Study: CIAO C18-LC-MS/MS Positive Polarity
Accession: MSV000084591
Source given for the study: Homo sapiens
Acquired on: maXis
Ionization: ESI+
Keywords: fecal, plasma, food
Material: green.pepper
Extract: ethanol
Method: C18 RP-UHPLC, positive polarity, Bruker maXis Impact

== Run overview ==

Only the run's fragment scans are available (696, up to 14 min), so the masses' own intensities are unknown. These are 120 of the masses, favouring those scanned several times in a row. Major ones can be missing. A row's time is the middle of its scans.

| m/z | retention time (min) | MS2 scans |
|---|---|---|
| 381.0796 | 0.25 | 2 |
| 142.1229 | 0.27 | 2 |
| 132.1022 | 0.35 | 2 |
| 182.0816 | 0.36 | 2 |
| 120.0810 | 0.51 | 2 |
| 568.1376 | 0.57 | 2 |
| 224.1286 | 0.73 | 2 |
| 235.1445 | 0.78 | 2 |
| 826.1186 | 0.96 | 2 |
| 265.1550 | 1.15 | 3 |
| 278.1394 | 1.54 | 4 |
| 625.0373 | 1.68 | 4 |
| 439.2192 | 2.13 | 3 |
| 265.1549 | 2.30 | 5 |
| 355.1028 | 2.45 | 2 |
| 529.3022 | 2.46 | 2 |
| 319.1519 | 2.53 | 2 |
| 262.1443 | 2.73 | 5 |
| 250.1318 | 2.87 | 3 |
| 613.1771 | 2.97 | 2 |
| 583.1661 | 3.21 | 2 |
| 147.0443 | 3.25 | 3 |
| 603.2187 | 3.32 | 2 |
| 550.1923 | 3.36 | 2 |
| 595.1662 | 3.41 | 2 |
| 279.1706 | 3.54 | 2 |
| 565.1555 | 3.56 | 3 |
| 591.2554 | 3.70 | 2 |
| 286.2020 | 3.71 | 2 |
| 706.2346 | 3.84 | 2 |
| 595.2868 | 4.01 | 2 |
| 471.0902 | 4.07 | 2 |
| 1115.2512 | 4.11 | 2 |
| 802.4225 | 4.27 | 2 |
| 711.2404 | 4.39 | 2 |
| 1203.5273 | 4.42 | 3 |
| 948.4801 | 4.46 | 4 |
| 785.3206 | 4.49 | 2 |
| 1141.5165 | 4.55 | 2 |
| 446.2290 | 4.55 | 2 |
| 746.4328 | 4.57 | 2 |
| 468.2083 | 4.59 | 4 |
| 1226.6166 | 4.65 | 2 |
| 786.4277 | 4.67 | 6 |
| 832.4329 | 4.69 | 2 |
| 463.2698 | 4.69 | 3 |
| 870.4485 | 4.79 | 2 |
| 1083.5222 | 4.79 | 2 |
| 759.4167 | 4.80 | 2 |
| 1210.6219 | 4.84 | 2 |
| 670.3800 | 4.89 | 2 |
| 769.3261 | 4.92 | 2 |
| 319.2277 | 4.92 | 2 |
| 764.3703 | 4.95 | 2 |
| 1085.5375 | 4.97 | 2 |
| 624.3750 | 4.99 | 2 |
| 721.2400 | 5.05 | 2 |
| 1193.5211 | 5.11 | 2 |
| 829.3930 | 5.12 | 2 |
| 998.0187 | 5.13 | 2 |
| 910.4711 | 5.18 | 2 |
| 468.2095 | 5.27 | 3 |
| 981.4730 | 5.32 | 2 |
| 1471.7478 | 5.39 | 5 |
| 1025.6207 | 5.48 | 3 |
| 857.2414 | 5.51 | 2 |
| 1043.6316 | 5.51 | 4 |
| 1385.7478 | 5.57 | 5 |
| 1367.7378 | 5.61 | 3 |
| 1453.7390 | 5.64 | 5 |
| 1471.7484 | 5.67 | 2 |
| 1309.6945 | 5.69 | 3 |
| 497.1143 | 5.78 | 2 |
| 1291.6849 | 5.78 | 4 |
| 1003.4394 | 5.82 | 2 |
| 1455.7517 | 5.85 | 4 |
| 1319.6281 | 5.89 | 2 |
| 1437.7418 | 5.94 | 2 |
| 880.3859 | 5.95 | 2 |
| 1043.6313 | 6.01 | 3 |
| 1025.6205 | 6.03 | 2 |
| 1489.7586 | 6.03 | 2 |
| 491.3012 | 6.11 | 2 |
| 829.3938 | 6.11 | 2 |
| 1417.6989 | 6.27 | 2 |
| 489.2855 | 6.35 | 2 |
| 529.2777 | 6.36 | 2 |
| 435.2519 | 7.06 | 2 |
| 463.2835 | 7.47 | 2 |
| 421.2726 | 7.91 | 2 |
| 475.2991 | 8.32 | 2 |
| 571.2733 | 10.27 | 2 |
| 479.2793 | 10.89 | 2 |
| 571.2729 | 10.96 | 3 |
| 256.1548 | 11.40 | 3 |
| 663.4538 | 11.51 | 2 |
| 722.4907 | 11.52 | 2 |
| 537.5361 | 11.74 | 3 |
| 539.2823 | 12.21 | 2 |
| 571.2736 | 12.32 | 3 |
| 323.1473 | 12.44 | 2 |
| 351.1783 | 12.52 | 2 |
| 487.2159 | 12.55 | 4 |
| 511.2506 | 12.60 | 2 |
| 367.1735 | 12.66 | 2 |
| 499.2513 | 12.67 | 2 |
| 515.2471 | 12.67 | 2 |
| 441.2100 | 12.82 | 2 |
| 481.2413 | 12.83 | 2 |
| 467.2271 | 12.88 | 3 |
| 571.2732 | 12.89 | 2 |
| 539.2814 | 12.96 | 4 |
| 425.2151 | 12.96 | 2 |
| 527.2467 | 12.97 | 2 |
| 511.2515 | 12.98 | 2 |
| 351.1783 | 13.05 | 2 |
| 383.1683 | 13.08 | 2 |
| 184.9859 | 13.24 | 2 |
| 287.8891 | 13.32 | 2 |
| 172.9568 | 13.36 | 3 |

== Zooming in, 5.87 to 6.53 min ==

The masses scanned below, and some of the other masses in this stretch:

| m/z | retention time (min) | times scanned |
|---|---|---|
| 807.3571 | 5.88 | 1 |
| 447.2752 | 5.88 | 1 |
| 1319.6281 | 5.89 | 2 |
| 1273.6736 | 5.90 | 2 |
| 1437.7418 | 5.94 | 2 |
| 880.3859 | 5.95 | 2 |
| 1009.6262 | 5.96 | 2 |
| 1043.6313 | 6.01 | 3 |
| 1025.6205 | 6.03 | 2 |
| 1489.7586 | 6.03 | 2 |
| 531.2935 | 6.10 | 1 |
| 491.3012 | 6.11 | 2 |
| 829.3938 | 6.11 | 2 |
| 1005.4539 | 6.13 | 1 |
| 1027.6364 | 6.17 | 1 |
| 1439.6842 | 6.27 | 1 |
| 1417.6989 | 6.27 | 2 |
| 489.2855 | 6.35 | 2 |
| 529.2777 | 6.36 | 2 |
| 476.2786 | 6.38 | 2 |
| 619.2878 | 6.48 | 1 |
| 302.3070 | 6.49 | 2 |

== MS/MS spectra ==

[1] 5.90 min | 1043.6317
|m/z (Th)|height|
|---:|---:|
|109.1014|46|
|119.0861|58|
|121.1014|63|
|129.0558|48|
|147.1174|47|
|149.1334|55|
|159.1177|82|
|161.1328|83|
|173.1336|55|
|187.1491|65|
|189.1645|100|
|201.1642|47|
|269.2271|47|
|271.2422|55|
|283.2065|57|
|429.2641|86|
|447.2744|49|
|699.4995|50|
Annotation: Low-mass fragments fit 173.1336 C13H17+, 161.1328 C12H17+, 159.1177 C12H15+, 149.1334 C11H17+, 147.1174 C11H15+, 121.1014 C9H13+, 119.0861 C9H11+, 109.1014 C8H13+. No confident formula. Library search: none.

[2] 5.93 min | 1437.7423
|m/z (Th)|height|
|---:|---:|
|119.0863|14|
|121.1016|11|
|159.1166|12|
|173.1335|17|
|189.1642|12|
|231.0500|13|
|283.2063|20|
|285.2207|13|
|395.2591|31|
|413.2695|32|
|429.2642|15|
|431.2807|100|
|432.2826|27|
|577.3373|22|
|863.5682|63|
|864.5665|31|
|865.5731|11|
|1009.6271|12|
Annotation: Low-mass fragments fit 173.1335 C13H17+, 159.1166 C12H15+, 121.1016 C9H13+, 119.0863 C9H11+. No confident formula. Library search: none.

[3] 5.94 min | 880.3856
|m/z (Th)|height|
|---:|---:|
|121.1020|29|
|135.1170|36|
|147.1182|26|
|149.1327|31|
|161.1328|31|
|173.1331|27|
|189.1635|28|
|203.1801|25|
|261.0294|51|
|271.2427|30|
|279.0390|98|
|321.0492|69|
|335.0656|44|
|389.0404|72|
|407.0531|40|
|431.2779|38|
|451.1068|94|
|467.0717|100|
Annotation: Low-mass fragments fit 173.1331 C13H17+, 161.1328 C12H17+, 149.1327 C11H17+, 135.1170 C10H15+, 121.1020 C9H13+. No confident formula. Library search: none.

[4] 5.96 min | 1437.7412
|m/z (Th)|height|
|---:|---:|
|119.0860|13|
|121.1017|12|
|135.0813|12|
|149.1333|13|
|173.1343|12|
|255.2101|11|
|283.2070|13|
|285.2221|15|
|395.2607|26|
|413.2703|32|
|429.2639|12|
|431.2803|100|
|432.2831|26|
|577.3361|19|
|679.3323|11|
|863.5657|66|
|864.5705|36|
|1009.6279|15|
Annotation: Low-mass fragments fit 149.1333 C11H17+, 135.0813 C9H11O+, 121.1017 C9H13+, 119.0860 C9H11+. No confident formula. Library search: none.

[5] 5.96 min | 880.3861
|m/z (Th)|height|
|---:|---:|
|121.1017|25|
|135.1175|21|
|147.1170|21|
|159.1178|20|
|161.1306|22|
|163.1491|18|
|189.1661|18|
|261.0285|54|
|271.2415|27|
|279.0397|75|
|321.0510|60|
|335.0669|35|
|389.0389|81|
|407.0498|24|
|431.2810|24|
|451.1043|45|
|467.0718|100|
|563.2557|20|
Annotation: Low-mass fragments fit 163.1491 C12H19+, 159.1178 C12H15+, 147.1170 C11H15+, 135.1175 C10H15+, 121.1017 C9H13+. No confident formula. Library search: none.

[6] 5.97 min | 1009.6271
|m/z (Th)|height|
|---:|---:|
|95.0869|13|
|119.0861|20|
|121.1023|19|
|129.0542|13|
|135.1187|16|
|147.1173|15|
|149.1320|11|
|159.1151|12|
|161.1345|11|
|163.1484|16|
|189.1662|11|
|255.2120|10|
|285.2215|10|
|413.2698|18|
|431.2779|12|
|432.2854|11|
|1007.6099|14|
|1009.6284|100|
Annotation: Tentative composition C58H89O14+. Estimated probability 0.51.
Peak formulas, by exact mass:
- 1009.6284 C58H89O14+ precursor
- 413.2698 C26H37O4+
- 285.2215 C20H29O+
- 255.2120 C19H27+
- 163.1484 C12H19+
- 149.1320 C11H17+
- 147.1173 C11H15+
- 129.0542 C6H9O3+
- 121.1023 C9H13+
- 119.0861 C9H11+

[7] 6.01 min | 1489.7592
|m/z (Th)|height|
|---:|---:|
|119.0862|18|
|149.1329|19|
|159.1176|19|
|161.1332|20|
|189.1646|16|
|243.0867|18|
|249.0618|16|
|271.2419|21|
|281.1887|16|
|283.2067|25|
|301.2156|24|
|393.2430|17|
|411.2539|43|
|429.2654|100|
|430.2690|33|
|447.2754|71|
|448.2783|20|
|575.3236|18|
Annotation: Low-mass fragments fit 161.1332 C12H17+, 159.1176 C12H15+, 149.1329 C11H17+, 119.0862 C9H11+. No confident formula. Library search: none.

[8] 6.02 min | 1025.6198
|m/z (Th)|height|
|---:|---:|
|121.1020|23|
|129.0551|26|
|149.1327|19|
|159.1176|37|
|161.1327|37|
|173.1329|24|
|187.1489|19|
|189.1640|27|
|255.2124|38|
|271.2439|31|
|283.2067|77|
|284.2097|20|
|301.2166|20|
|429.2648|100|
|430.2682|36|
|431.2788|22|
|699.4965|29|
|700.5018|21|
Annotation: Low-mass fragments fit 173.1329 C13H17+, 161.1327 C12H17+, 159.1176 C12H15+, 149.1327 C11H17+, 129.0551 C6H9O3+, 121.1020 C9H13+. No confident formula. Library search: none.

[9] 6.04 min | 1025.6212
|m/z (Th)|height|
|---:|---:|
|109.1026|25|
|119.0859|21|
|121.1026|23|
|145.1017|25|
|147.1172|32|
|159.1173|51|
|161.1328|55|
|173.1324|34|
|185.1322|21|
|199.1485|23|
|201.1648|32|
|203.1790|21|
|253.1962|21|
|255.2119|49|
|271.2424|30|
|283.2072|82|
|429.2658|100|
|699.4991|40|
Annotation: Low-mass fragments fit 173.1324 C13H17+, 161.1328 C12H17+, 159.1173 C12H15+, 147.1172 C11H15+, 145.1017 C11H13+, 119.0859 C9H11+. No confident formula. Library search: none.

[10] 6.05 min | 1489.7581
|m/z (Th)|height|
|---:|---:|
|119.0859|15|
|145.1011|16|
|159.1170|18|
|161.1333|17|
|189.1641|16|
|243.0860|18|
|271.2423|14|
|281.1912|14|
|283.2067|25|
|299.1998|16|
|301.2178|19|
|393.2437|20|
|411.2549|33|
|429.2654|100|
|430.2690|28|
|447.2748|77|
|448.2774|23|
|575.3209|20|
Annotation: Low-mass fragments fit 161.1333 C12H17+, 159.1170 C12H15+, 145.1011 C11H13+, 119.0859 C9H11+. No confident formula. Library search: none.

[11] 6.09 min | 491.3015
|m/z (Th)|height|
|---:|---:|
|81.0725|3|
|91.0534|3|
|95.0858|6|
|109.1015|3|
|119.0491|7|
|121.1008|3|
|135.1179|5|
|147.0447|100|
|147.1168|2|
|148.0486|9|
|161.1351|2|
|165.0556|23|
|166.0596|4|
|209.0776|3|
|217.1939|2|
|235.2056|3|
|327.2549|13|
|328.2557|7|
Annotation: C28H43O7+; most likely C28H42O7 as [M+H]+. No structure assigned. Estimated probability 0.84.
Peak formulas, by exact mass:
- 327.2549 C19H35O4+
- 165.0556 C9H9O3+
- 147.0447 C9H7O2+
- 135.1179 C10H15+
- 119.0491 C8H7O+
- 95.0858 C7H11+

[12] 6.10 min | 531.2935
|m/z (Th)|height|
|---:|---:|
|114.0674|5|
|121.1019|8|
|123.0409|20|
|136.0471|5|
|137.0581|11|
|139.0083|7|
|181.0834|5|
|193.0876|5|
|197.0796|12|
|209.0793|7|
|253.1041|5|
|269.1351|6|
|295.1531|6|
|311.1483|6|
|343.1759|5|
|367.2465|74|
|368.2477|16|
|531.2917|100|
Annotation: Tentative composition C28H44NaO8+. Estimated probability 0.57.
Peak formulas, by exact mass:
- 531.2917 C28H44NaO8+ precursor
- 367.2465 C19H36NaO5+
- 343.1759 C17H27O7+
- 295.1531 C14H24NaO5+
- 209.0793 C9H14NaO4+
- 197.0796 C8H14NaO4+
- 181.0834 C8H14NaO3+
- 137.0581 C6H10NaO2+
- 121.1019 C9H13+

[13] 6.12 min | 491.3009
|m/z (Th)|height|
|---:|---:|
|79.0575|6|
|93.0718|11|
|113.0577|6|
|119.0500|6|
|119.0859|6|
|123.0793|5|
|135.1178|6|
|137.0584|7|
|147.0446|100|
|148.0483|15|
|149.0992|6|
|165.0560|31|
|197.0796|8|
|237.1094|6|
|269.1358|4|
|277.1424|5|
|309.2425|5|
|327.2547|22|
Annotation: Low-mass fragments fit 135.1178 C10H15+, 119.0859 C9H11+. No confident formula. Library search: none.

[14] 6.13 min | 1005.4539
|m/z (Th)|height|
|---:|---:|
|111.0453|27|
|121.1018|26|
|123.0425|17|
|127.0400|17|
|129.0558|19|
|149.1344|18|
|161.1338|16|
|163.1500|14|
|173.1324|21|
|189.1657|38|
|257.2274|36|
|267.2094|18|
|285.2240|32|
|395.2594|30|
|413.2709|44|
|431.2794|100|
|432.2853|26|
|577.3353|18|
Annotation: Low-mass fragments fit 173.1324 C13H17+, 121.1018 C9H13+. No confident formula. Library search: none.

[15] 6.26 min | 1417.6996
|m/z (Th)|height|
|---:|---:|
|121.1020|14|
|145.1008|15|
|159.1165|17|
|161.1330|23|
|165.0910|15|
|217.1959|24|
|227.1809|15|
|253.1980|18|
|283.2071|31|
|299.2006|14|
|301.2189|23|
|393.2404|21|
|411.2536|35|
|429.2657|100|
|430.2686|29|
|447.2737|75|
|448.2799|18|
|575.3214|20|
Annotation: Low-mass fragments fit 161.1330 C12H17+, 145.1008 C11H13+, 121.1020 C9H13+. No confident formula. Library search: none.

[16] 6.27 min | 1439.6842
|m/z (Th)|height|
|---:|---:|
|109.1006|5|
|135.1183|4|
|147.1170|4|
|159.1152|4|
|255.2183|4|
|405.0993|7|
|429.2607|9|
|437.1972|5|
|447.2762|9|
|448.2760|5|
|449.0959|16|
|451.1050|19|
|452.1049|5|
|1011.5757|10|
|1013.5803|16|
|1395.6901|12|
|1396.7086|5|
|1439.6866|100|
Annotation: Low-mass fragments fit 147.1170 C11H15+. No confident formula. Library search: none.

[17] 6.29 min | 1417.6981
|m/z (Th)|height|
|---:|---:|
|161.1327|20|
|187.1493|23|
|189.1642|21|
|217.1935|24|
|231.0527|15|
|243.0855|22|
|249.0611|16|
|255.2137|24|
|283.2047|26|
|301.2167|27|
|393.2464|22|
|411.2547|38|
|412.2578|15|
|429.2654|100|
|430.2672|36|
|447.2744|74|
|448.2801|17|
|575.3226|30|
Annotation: Low-mass fragments fit 161.1327 C12H17+. No confident formula. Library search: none.

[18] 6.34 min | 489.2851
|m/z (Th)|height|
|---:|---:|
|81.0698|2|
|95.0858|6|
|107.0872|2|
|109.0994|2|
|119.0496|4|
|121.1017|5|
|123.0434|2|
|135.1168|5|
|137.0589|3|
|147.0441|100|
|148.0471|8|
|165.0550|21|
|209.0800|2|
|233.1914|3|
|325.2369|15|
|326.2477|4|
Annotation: Composition C28H41O7+; not identified further. Estimated probability 0.99.
Peak formulas, by exact mass:
- 325.2369 C19H33O4+
- 165.0550 C9H9O3+
- 147.0441 C9H7O2+
- 135.1168 C10H15+
- 121.1017 C9H13+
- 119.0496 C8H7O+
- 95.0858 C7H11+

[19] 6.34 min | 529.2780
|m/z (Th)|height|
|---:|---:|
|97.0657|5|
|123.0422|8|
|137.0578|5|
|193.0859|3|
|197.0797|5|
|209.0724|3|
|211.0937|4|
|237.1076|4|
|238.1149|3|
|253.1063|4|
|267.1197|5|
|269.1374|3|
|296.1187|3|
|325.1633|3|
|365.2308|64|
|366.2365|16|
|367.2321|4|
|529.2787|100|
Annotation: Tentative composition C28H42NaO8+. Estimated probability 0.74.
Peak formulas, by exact mass:
- 529.2787 C28H42NaO8+ precursor
- 367.2321 C17H35O8+
- 365.2308 C19H34NaO5+
- 325.1633 C15H26NaO6+
- 269.1374 C12H22NaO5+
- 253.1063 C11H18NaO5+
- 211.0937 C9H16NaO4+
- 197.0797 C8H14NaO4+
- 193.0859 C11H13O3+
- 137.0578 C6H10NaO2+
- 123.0422 C5H8NaO2+
- 97.0657 C6H9O+

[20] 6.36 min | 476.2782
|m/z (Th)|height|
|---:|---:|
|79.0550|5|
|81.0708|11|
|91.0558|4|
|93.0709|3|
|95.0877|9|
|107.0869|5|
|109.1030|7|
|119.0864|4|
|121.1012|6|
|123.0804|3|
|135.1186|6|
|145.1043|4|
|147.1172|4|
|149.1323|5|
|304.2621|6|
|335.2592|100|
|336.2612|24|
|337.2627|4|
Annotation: lysophosphatidylethanolamine; LPE 18:3; C23H42NO7P; [M+H]+.
Peak formulas, by exact mass:
- 335.2592 C21H35O3+
- 149.1323 C11H17+
- 147.1172 C11H15+
- 121.1012 C9H13+
- 81.0708 C6H9+
- 79.0550 C6H7+

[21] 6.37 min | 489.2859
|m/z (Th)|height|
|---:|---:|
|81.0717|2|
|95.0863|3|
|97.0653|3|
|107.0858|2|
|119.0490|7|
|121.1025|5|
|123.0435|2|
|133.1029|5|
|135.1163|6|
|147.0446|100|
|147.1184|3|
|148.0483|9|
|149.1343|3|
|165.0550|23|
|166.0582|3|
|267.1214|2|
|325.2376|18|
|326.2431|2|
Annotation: Composition C28H41O7+; not identified further. Estimated probability 0.99.
Peak formulas, by exact mass:
- 325.2376 C19H33O4+
- 165.0550 C9H9O3+
- 147.0446 C9H7O2+
- 135.1163 C10H15+
- 119.0490 C8H7O+

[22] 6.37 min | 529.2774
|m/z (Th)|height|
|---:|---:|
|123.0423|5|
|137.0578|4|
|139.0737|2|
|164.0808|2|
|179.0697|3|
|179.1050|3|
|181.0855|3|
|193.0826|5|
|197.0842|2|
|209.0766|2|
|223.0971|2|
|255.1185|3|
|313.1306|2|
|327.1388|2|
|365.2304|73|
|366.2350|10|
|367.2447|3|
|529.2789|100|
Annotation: Tentative composition C28H42NaO8+. This scan alone may not settle the call. Estimated probability 0.72.
Peak formulas, by exact mass:
- 529.2789 C28H42NaO8+ precursor
- 365.2304 C19H34NaO5+
- 255.1185 C20H15+
- 179.1050 C9H16NaO2+
- 137.0578 C6H10NaO2+
- 123.0423 C5H8NaO2+

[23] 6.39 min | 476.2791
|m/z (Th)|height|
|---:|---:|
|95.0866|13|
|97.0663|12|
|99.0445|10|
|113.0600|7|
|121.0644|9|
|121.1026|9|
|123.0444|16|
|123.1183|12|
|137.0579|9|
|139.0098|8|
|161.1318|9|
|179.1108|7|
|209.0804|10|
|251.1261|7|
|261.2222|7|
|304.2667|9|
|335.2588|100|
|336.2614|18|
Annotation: LPE 18:3, C23H42NO7P, [M+H]+; lysophosphatidylethanolamine by its class-specific fragments.
Peak formulas, by exact mass:
- 335.2588 C21H35O3+
- 261.2222 C18H29O+
- 209.0804 C11H13O4+
- 123.0444 C7H7O2+
- 121.0644 C8H9O+
- 113.0600 C6H9O2+
- 99.0445 C5H7O2+
- 95.0866 C7H11+

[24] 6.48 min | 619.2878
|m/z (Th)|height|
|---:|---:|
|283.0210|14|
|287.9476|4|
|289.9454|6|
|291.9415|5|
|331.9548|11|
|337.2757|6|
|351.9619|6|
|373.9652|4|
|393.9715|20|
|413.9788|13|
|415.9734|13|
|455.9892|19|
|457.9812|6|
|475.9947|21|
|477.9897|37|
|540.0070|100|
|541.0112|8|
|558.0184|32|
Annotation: Tentative composition C27H49NaO12P+. Another ion of the same compound would help confirm this. Some main peaks are unassigned, so the spectrum may be mixed.

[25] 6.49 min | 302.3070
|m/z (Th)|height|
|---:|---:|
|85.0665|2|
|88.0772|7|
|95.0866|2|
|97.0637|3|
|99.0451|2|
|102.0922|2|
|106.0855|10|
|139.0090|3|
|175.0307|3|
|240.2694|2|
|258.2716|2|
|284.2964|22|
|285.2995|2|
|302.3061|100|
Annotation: Composition C18H40NO2+; not identified further. This scan alone may not settle the call.

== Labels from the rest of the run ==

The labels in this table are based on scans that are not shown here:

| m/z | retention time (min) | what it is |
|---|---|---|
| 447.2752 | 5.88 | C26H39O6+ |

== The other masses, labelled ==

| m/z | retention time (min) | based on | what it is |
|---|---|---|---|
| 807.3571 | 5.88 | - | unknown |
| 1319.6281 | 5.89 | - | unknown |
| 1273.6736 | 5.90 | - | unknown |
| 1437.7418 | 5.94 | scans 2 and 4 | unknown |
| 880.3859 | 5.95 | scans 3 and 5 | unknown |
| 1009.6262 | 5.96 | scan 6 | tentatively C58H89O14+ |
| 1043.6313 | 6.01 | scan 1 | unknown |
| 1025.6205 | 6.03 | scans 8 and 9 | unknown |
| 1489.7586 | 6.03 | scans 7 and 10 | unknown |
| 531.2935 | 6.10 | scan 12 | tentatively C28H44NaO8+ |
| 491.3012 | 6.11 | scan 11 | probably C28H42O7 [M+H]+ |
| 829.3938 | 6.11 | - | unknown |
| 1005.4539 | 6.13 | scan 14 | unknown |
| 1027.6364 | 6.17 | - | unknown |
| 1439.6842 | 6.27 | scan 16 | unknown |
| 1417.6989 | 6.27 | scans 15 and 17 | unknown |
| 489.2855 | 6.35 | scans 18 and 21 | C28H41O7+ |
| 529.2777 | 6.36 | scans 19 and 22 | tentatively C28H42NaO8+ |
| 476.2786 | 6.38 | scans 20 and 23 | LPE 18:3, C23H42NO7P [M+H]+ |
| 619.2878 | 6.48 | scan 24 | tentatively C27H49NaO12P+ (the spectrum may be mixed) |
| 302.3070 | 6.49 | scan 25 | probably C18H40NO2+ |